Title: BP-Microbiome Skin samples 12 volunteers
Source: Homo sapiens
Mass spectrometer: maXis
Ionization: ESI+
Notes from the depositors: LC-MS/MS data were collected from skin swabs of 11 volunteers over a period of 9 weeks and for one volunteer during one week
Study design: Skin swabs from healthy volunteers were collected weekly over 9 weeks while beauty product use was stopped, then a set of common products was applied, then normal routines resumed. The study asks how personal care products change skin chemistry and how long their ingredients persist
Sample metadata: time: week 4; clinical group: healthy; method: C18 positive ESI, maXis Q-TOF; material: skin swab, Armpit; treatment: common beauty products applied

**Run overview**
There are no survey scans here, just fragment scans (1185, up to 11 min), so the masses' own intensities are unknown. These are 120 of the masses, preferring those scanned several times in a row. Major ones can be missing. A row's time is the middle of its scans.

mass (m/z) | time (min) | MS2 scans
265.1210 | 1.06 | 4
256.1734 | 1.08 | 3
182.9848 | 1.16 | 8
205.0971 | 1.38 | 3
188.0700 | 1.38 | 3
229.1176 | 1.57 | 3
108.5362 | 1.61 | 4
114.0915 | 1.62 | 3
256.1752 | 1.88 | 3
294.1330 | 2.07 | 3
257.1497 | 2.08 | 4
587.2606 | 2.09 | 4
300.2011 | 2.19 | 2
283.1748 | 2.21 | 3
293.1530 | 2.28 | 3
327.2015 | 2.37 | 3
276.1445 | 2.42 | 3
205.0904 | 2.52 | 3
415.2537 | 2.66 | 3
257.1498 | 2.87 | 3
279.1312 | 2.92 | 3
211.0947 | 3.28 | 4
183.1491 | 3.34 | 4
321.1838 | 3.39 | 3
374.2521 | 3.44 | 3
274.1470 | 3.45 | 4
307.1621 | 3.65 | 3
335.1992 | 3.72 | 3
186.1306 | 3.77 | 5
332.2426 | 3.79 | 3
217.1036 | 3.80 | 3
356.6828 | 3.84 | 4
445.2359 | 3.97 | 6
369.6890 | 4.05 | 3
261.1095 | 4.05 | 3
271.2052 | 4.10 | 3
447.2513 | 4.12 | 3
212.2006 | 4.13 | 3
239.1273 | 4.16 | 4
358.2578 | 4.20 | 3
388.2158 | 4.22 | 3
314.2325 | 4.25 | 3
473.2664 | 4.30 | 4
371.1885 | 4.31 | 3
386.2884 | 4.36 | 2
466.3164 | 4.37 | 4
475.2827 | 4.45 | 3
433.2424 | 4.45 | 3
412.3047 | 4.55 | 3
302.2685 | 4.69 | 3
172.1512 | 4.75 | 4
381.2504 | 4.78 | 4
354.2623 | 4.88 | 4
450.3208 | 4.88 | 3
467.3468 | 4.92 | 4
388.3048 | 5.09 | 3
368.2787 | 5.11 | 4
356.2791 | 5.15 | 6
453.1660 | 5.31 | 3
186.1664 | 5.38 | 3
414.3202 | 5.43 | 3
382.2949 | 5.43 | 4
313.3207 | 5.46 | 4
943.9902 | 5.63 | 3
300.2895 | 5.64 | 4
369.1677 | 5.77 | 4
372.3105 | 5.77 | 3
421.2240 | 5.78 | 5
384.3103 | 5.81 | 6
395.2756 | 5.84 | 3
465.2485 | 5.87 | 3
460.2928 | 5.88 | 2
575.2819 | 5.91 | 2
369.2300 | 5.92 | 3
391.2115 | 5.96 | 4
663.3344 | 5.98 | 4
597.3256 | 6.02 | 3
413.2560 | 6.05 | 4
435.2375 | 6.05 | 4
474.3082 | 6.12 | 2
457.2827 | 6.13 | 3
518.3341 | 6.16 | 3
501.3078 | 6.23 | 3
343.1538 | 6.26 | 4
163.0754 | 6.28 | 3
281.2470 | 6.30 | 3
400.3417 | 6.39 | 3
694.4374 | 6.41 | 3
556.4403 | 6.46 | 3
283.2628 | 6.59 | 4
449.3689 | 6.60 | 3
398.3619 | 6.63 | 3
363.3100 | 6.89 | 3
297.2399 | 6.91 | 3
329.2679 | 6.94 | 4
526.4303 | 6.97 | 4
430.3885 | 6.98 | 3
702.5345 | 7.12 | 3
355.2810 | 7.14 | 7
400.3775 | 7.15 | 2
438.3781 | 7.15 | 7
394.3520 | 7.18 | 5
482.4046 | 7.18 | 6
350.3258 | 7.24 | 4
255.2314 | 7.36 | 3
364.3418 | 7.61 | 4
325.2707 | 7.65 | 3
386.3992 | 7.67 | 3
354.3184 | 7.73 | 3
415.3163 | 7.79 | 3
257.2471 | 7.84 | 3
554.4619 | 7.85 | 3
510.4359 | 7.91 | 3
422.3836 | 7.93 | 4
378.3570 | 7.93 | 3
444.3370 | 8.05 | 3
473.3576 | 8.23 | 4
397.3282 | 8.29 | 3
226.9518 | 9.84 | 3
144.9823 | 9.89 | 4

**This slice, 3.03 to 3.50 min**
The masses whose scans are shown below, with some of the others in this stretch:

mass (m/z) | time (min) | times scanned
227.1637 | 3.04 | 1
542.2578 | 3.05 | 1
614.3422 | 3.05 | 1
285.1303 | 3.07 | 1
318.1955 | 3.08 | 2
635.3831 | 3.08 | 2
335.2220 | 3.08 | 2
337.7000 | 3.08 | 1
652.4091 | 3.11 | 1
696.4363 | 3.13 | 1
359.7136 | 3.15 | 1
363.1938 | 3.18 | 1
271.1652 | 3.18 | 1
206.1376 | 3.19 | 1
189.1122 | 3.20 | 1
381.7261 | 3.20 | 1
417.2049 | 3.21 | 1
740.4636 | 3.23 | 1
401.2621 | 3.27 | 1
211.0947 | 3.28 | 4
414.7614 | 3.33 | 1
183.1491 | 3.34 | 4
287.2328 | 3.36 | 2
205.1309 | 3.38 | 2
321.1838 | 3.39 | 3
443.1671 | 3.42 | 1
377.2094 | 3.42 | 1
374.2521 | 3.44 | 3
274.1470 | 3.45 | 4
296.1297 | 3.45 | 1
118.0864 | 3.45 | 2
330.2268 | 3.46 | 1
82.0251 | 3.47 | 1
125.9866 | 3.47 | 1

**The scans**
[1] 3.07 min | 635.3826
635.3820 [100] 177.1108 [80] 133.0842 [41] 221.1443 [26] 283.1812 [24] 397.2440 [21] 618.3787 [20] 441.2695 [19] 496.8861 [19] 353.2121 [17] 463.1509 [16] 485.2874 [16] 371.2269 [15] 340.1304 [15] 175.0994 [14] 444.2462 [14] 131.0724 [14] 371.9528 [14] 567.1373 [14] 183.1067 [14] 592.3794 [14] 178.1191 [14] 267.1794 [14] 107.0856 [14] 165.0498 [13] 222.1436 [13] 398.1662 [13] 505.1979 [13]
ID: Best ion formula, uncertain: C28H59O15+. This scan alone may not settle the call. Some main peaks are unassigned, so the spectrum may be mixed.

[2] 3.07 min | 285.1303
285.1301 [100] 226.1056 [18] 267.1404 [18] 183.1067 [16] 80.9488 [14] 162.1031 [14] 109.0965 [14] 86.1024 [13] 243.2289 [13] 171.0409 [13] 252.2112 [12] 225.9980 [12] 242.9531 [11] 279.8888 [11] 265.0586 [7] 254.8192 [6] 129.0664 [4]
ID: Ion formula C12H22NaO6+; adduct and structure open. This ion alone may not settle the call.

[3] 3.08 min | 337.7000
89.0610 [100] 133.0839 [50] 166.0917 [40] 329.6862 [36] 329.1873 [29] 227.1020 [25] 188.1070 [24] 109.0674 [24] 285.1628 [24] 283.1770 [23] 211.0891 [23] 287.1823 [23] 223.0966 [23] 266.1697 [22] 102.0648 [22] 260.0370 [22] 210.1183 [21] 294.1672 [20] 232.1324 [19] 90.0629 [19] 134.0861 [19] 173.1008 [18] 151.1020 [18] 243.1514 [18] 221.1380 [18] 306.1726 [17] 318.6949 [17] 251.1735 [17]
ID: Small ions: 102.0648 C3H8N3O+, 89.0610 C4H9O2+. Commonly read as 89.0610 (polyethylene glycol unit), though other structures fit.

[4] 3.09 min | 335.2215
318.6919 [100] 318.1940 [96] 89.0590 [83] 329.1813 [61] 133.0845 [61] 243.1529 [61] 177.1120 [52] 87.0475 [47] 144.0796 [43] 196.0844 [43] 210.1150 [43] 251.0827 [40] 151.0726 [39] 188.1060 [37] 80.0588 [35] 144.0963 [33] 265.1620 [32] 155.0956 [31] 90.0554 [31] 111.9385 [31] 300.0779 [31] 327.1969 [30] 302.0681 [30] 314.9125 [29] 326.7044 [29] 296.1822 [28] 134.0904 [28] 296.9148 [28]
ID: Best ion formula, uncertain: C20H31O4+. This scan alone may not settle the call. Some main peaks are unassigned, so the spectrum may be mixed.

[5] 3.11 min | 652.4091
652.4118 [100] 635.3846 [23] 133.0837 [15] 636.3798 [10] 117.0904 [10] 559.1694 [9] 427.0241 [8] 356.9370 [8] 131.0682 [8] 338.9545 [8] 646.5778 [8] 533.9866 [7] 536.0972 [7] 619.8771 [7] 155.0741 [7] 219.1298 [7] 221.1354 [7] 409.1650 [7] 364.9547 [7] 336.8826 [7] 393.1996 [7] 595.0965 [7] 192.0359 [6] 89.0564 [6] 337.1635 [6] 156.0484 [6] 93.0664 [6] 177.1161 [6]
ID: Best ion formula, uncertain: C28H62NO15+.

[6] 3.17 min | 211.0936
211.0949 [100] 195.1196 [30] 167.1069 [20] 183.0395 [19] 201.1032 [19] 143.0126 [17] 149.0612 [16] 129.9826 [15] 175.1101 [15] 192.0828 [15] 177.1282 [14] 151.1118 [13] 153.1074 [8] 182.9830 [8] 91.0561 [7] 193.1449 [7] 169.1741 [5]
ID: Ion formula C9H16NaO4+; adduct and structure open. This ion alone may not settle the call. Some main peaks are unassigned, so the spectrum may be mixed.

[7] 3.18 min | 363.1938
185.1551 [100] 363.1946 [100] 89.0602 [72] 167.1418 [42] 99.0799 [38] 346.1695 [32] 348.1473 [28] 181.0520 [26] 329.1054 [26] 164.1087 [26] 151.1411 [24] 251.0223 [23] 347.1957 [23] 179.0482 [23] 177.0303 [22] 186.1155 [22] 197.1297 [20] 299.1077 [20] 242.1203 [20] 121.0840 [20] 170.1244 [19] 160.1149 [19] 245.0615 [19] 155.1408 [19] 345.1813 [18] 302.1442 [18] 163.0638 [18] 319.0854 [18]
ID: Losses from the precursor: H2O to 345.1813, C8H13NO5 to 160.1149. Small ions: 89.0602 C4H9O2+. Commonly read as 89.0602 (polyethylene glycol unit), though other structures fit. Formula candidates: C16H31N2O5S+ 0.46.

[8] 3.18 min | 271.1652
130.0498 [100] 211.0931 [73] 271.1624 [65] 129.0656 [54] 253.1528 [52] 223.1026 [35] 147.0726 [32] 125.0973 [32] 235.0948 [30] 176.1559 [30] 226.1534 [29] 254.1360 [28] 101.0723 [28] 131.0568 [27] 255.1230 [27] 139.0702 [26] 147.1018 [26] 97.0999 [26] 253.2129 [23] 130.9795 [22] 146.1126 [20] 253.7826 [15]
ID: Likely formula C13H22N2O4 ([M+H]+, ion C13H23N2O4+). Confidence 0.85. Class: Carboxylic acids and derivatives.
Fragment ions: 97.0999 C7H13+ (loss of C6H10N2O4); 101.0723 C4H9N2O+ (loss of C9H14O3); 125.0973 C8H13O+ (loss of C5H10N2O3); 129.0656 C5H9N2O2+ (loss of C8H14O2); 130.0498 C5H8NO3+ (loss of C8H15NO); 139.0702 C3H11N2O4+ (loss of C10H12); 147.1018 C7H15O3+ (loss of C6H8N2O); 253.1528 C13H21N2O3+ (loss of H2O); 271.1624 C13H23N2O4+ (precursor)

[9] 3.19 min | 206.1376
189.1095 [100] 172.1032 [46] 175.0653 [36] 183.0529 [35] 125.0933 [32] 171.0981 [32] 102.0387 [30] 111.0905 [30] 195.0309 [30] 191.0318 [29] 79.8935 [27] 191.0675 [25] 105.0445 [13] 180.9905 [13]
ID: Ion formula C9H20NO4+; adduct and structure open. This scan alone may not settle the call. Some main peaks are unassigned, so the spectrum may be mixed.

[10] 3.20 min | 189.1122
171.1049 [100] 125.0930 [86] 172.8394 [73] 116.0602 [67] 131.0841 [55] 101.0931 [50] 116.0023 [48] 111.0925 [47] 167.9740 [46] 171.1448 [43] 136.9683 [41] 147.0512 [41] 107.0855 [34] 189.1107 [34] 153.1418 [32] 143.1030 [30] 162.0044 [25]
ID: Ion formula C9H17O4+; adduct and structure open. This scan alone may not settle the call. Some main peaks are unassigned, so the spectrum may be mixed.

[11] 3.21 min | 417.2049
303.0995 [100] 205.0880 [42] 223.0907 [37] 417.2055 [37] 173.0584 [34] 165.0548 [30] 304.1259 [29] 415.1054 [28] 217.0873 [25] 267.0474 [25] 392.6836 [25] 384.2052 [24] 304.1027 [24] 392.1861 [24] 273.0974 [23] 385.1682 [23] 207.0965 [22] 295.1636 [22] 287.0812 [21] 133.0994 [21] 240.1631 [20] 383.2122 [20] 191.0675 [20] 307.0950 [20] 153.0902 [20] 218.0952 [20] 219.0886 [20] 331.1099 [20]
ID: Unassigned.

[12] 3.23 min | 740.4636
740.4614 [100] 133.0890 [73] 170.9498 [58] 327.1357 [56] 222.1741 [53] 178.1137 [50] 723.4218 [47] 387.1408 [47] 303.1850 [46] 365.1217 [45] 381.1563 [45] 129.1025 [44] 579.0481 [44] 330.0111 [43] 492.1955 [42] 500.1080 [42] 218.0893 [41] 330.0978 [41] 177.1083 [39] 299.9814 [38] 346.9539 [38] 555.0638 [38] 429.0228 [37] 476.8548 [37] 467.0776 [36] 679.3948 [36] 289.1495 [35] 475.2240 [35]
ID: Best ion formula, uncertain: C32H70NO17+. This scan alone may not settle the call. Some main peaks are unassigned, so the spectrum may be mixed.

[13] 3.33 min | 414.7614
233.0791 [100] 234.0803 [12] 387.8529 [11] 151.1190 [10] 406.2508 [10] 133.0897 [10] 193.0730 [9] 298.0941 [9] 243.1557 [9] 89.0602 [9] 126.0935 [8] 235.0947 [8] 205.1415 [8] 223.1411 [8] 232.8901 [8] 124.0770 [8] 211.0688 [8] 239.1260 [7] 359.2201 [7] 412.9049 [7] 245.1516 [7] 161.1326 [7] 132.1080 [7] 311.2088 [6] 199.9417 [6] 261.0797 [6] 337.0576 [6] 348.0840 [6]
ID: Small ions: 161.1326 C12H17+, 124.0770 C7H10NO+, 89.0602 C4H9O2+.

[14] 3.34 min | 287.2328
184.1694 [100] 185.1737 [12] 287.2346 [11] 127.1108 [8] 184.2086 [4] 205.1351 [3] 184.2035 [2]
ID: [M+H]+ of C15H30N2O3, probably carboxymethyl-dimethyl-[3-(octanoylamino)propyl]azanium, CCCCCCCC(=O)NCCC[N+](C)(C)CC(=O)[O-]. This scan alone may not settle the call. Confidence 0.72.
Fragment ions: 127.1108 C8H15O+ (piece *C(=O)CCCCCCC); 184.1694 C11H22NO+ (piece *CCCNC(=O)CCCCCCC); 287.2346 C15H31N2O3+ (precursor)
Structure candidates for C15H30N2O3 [M+H]+, most likely first: 72% carboxymethyl-dimethyl-[3-(octanoylamino)propyl]azanium, CCCCCCCC(=O)NCCC[N+](C)(C)CC(=O)[O-]; 28% other

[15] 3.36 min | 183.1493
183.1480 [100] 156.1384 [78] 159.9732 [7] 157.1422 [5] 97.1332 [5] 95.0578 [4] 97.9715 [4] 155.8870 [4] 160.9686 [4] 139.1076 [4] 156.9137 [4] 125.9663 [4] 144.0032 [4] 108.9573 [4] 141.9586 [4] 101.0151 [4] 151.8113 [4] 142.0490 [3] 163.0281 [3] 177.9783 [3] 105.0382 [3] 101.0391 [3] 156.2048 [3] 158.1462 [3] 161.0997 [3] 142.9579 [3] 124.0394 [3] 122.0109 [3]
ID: Likely formula C10H18N2O ([M+H]+, ion C10H19N2O+). This scan alone may not settle the call. Confidence 0.86.
Fragment ions: 156.1384 C9H18NO+ (loss of HCN); 183.1480 C10H19N2O+ (precursor)

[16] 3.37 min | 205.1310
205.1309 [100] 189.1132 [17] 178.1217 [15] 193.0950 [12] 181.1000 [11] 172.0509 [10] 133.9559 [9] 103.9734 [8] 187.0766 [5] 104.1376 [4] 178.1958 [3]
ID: Appears at about the same time as scan 15, and the two masses fit one molecule, C10H18N2O, as [M+H]+ there and [M+Na]+ here. So this ion is probably C10H18N2NaO+.

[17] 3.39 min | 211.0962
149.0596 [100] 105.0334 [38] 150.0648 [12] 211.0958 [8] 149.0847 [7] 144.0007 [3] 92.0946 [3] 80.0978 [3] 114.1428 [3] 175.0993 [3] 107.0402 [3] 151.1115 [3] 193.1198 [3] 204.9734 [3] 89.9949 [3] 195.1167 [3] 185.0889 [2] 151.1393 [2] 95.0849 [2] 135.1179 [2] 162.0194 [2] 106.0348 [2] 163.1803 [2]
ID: [M+H]+ of C11H14O4, probably 2-(2-Hydroxyethoxy)ethyl benzoate, O=C(OCCOCCO)c1ccccc1. This scan alone may not settle the call. Confidence 0.77.
Fragment ions: 105.0334 C7H5O+ benzoyl; 149.0596 C9H9O2+ (piece *CCOC(=O)c1ccccc1); 211.0958 C11H15O4+ (precursor)
Structure candidates for C11H14O4 [M+H]+, most likely first: 77% 2-(2-Hydroxyethoxy)ethyl benzoate, O=C(OCCOCCO)c1ccccc1; 23% other

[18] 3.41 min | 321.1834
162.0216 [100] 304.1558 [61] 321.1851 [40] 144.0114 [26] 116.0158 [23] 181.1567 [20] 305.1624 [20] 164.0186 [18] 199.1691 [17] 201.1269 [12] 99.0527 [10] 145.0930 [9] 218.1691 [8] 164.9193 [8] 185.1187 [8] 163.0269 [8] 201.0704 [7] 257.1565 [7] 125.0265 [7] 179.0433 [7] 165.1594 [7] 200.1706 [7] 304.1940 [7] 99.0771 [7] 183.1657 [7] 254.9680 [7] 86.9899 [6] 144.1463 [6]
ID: Losses from the precursor: NH3 to 304.1558. Formula candidates: C14H29N2O4S+ 0.57. Under C14H29N2O4S+: fragment formulas: 304.1558 C14H26NO4S+, 199.1691 C12H23O2+, 185.1187 C10H17O3+, 162.0216 C5H8NO3S+, 144.0114 C5H6NO2S+, 125.0265 C3H9O3S+, 116.0158 C4H6NOS+, 86.9899 C3H3OS+.

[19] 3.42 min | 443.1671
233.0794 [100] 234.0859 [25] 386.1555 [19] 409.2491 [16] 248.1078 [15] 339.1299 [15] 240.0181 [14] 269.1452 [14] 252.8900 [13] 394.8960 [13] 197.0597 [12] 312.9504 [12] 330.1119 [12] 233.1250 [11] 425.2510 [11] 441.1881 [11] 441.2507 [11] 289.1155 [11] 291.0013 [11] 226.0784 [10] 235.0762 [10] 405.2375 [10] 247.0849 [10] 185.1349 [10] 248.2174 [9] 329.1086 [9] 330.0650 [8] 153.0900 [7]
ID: Best ion formula, uncertain: C22H28NaO8+. This ion alone may not settle the call. Some main peaks are unassigned, so the spectrum may be mixed.

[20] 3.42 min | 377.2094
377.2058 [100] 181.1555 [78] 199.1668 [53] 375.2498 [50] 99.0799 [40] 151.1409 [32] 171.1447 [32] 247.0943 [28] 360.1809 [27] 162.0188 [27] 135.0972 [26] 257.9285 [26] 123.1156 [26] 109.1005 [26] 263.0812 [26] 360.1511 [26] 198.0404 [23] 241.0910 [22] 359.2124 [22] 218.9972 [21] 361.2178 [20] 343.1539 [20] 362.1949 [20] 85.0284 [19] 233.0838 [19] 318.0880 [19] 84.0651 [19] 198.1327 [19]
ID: Losses from the precursor: NH3 to 360.1809. Small ions: 85.0284 C4H5O2+.

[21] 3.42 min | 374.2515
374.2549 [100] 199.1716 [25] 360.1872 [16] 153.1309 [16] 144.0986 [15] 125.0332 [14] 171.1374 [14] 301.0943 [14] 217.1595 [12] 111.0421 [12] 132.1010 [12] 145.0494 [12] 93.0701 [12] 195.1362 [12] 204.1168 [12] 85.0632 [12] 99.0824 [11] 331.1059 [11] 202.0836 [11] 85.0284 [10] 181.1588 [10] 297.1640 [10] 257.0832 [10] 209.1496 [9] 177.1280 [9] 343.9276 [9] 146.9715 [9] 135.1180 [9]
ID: Small ions: 135.1180 C10H15+, 93.0701 C7H9+, 85.0284 C4H5O2+.

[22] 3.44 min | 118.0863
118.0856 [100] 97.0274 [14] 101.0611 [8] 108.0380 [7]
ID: Ion formula C5H12NO2+; adduct and structure open.

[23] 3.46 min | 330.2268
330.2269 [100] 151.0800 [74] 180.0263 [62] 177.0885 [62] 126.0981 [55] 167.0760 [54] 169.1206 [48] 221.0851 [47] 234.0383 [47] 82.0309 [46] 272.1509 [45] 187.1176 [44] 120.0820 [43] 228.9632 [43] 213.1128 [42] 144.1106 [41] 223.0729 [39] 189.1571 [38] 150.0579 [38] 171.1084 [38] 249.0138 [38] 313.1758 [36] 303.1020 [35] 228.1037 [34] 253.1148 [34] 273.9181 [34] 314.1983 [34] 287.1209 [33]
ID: Best ion formula, uncertain: C17H32NO5+. This scan alone may not settle the call. Some main peaks are unassigned, so the spectrum may be mixed.

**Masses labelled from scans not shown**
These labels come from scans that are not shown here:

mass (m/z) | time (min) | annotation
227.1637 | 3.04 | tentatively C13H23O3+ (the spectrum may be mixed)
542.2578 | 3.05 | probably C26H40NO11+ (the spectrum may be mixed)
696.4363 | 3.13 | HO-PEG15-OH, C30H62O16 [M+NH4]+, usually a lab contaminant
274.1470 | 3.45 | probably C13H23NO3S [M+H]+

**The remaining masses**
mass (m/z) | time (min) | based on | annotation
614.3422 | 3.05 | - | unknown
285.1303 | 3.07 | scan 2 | probably C12H22NaO6+
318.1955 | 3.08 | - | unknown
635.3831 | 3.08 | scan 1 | tentatively C28H59O15+ (the spectrum may be mixed)
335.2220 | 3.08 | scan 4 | tentatively C20H31O4+ (the spectrum may be mixed)
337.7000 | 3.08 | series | probably an ethoxylated polymer, one of a series 44.026 Da apart in neutral mass
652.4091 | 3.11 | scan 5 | tentatively C28H62NO15+
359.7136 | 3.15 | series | probably an ethoxylated polymer, one of a series 44.026 Da apart in neutral mass
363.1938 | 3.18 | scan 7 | unknown
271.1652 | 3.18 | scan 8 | probably C13H22N2O4 [M+H]+
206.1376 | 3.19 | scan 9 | probably C9H20NO4+ (the spectrum may be mixed)
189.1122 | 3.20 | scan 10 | probably C9H17O4+ (the spectrum may be mixed)
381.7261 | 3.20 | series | probably an ethoxylated polymer, one of a series 44.026 Da apart in neutral mass
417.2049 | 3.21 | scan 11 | unknown
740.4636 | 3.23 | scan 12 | tentatively C32H70NO17+ (the spectrum may be mixed)
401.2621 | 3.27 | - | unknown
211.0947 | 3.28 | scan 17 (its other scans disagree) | likely 2-(2-Hydroxyethoxy)ethyl benzoate, C11H14O4 [M+H]+, usually a lab contaminant
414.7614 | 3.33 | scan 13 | unknown
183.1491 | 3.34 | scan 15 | probably C10H18N2O [M+H]+
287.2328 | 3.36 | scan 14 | likely carboxymethyl-dimethyl-[3-(octanoylamino)propyl]azanium, C15H30N2O3 [M+H]+, usually a lab contaminant
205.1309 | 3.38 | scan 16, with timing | probably [M+Na]+ of the molecule that gives 183.1491 (C10H18N2O)
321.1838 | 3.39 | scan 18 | unknown
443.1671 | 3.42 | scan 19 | tentatively C22H28NaO8+ (the spectrum may be mixed)
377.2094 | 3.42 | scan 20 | unknown
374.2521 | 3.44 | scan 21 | unknown
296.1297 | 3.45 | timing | probably [M+Na]+ of the molecule that gives 274.1470 (C13H23NO3S)
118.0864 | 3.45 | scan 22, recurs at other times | probably C5H12NO2+ (perhaps background, or a peak's tail)
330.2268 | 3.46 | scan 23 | tentatively C17H32NO5+ (the spectrum may be mixed)
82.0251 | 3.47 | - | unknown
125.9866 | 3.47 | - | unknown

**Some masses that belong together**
- At 3.34 min, 2 masses probably come from one molecule, C10H18N2O: 183.1491 [M+H]+ and 205.1309 [M+Na]+.
- At 3.45 min, 2 masses probably come from one molecule, C13H23NO3S: 274.1470 [M+H]+ and 296.1297 [M+Na]+.